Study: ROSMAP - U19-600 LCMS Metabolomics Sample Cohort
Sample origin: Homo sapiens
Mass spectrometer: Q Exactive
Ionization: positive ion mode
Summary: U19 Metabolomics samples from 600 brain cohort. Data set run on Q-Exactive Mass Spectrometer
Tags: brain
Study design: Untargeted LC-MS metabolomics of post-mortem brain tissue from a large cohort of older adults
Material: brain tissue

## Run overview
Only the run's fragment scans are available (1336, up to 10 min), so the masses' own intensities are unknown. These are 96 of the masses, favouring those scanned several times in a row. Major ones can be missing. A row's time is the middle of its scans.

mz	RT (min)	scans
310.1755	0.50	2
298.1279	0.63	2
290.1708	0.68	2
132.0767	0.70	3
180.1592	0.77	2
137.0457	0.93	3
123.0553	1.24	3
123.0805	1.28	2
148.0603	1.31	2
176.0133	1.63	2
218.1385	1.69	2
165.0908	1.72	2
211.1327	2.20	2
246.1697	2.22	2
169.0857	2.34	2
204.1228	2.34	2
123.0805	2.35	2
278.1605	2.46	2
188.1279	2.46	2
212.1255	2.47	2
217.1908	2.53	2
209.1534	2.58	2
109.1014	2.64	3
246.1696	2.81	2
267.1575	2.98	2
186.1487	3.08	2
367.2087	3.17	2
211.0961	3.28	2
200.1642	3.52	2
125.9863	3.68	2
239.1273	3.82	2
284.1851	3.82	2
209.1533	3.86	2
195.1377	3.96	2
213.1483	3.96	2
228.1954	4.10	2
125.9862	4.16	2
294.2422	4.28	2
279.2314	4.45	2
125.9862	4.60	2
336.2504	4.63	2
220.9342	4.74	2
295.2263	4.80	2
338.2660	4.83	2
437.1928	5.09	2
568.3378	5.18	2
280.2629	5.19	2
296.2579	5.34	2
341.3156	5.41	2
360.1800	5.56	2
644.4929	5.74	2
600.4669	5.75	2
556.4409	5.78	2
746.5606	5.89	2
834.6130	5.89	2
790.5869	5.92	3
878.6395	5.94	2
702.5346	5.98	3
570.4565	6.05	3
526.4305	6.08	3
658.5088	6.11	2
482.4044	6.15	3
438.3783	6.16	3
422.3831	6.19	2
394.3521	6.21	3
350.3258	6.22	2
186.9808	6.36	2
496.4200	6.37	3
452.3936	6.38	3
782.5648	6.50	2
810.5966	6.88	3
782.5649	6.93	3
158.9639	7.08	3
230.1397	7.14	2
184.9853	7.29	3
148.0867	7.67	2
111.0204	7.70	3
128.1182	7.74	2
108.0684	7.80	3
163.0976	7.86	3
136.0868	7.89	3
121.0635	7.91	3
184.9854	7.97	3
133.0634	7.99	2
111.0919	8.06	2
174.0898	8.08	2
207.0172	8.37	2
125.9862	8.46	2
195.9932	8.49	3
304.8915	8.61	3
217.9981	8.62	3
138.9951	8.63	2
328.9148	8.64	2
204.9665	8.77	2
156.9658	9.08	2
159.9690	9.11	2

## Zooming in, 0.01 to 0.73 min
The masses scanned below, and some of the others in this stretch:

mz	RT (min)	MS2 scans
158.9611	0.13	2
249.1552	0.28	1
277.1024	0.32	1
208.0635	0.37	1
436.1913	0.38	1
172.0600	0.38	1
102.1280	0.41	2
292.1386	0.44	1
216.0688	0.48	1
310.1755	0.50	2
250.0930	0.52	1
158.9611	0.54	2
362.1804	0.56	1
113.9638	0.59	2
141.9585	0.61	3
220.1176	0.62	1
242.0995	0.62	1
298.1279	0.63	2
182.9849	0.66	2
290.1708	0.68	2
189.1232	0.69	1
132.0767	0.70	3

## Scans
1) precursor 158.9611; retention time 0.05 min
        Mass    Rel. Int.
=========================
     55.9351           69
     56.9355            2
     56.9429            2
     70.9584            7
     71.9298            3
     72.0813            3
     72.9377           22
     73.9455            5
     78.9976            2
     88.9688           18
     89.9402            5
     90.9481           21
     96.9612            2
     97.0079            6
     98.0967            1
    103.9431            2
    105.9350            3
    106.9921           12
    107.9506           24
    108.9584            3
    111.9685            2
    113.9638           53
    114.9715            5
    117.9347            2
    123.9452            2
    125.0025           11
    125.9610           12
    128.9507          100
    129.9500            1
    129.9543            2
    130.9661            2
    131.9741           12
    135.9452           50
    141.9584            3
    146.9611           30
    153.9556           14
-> Likely inorganic or metal-containing ion.

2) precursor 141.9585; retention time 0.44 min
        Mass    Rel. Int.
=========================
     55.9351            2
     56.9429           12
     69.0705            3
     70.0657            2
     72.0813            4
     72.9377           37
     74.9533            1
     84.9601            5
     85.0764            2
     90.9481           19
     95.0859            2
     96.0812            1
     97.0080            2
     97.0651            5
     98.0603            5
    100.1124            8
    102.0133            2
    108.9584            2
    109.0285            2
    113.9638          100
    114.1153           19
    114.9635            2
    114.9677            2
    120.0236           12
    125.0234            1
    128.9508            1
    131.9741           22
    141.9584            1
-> Likely inorganic or metal-containing ion.

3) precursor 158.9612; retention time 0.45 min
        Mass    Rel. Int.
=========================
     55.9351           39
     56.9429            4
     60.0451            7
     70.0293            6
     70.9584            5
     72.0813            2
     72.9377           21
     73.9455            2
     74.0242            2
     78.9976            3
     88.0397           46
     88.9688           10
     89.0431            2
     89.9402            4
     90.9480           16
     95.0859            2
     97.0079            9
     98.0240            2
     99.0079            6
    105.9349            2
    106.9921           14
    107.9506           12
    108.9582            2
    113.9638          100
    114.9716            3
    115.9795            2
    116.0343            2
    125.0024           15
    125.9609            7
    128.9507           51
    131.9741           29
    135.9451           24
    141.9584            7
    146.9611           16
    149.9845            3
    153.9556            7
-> Likely inorganic or metal-containing ion.

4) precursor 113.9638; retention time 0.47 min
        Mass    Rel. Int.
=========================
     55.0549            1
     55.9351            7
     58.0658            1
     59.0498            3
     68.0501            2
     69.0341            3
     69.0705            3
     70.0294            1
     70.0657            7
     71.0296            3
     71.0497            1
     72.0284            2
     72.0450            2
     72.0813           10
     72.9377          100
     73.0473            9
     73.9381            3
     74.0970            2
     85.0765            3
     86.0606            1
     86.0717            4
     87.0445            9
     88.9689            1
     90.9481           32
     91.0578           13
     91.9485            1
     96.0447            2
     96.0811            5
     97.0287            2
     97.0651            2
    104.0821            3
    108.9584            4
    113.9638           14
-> Reads as iron adduct ion (FeC2H4NO+).

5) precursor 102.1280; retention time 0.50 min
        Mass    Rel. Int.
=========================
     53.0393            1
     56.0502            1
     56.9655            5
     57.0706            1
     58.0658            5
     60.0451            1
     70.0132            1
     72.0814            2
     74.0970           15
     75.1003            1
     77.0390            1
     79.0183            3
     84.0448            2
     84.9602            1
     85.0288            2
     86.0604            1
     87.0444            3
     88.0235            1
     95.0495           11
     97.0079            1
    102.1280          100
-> Ion formula C6H16N+; adduct and structure open. This scan alone may not settle the call.

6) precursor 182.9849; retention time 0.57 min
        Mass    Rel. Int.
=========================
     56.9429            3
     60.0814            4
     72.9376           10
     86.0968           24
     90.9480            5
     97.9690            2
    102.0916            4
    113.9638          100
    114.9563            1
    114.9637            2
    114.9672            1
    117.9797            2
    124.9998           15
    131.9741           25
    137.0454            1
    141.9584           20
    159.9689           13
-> Likely inorganic or metal-containing ion.

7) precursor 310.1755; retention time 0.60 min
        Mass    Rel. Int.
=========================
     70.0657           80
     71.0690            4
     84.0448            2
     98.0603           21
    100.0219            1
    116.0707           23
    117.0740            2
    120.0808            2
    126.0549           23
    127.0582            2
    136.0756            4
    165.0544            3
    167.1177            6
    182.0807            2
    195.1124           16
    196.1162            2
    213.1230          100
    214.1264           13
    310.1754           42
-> [M+H]+ of C15H23N3O4; probably Pro-Pro-Pro, O=C(O)C1CCCN1C(=O)C1CCCN1C(=O)C1CCCN1 or a near isomer.
Annotated peaks: 70.0657: C4H8N+; 98.0603: C5H8NO+; 116.0707: C5H10NO2+; 126.0549: C6H8NO2+; 167.1177: C9H15N2O+; 195.1124: C10H15N2O2+; 213.1230: C10H17N2O3+ (loss of C5H7NO); 310.1754: precursor

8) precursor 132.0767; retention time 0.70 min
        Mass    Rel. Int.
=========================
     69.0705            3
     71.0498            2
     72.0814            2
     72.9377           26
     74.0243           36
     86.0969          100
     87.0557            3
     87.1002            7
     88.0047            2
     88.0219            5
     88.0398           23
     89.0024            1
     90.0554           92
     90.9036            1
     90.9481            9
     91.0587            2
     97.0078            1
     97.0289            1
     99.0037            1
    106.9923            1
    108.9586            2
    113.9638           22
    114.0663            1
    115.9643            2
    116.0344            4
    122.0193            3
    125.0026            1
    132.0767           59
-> Ion formula C4H10N3O2+; adduct and structure open. Likely class: Carboxylic acids and derivatives.
Annotated peaks: 74.0243: C2H4NO2+ (loss of C2H6N2); 88.0398: C3H6NO2+ (loss of CH4N2); 90.0554: C3H8NO2+ (loss of CH2N2); 132.0767: precursor

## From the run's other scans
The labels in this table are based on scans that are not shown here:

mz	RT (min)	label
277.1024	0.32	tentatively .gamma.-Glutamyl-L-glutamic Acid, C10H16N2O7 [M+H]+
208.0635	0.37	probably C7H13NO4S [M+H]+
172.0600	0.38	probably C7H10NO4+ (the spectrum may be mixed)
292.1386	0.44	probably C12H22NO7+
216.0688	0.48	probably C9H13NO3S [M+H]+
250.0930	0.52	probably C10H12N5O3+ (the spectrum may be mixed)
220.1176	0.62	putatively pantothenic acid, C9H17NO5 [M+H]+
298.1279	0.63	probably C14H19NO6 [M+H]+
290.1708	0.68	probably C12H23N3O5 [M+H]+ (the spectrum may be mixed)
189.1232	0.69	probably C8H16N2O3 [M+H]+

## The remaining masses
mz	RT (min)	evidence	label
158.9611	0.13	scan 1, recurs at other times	probably an inorganic or metal-containing ion (perhaps background, or a peak's tail)
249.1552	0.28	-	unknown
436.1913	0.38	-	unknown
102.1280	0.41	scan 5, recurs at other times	probably C6H16N+ (perhaps background, or a peak's tail)
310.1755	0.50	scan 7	likely Pro-Pro-Pro or an isomer, C15H23N3O4 [M+H]+
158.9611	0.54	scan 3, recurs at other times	probably an inorganic or metal-containing ion (perhaps background, or a peak's tail)
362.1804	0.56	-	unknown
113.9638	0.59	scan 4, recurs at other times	probably an iron adduct ion (perhaps background, or a peak's tail)
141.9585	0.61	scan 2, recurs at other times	probably an inorganic or metal-containing ion (perhaps background, or a peak's tail)
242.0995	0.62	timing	probably [M+Na]+ of the molecule that gives 220.1176 (putatively pantothenic acid)
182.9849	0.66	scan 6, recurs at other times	probably an inorganic or metal-containing ion (perhaps background, or a peak's tail)
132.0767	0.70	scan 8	C4H10N3O2+

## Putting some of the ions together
- At 0.62 min, 2 masses probably come from one molecule, putatively pantothenic acid (C9H17NO5): 220.1176 [M+H]+ and 242.0995 [M+Na]+.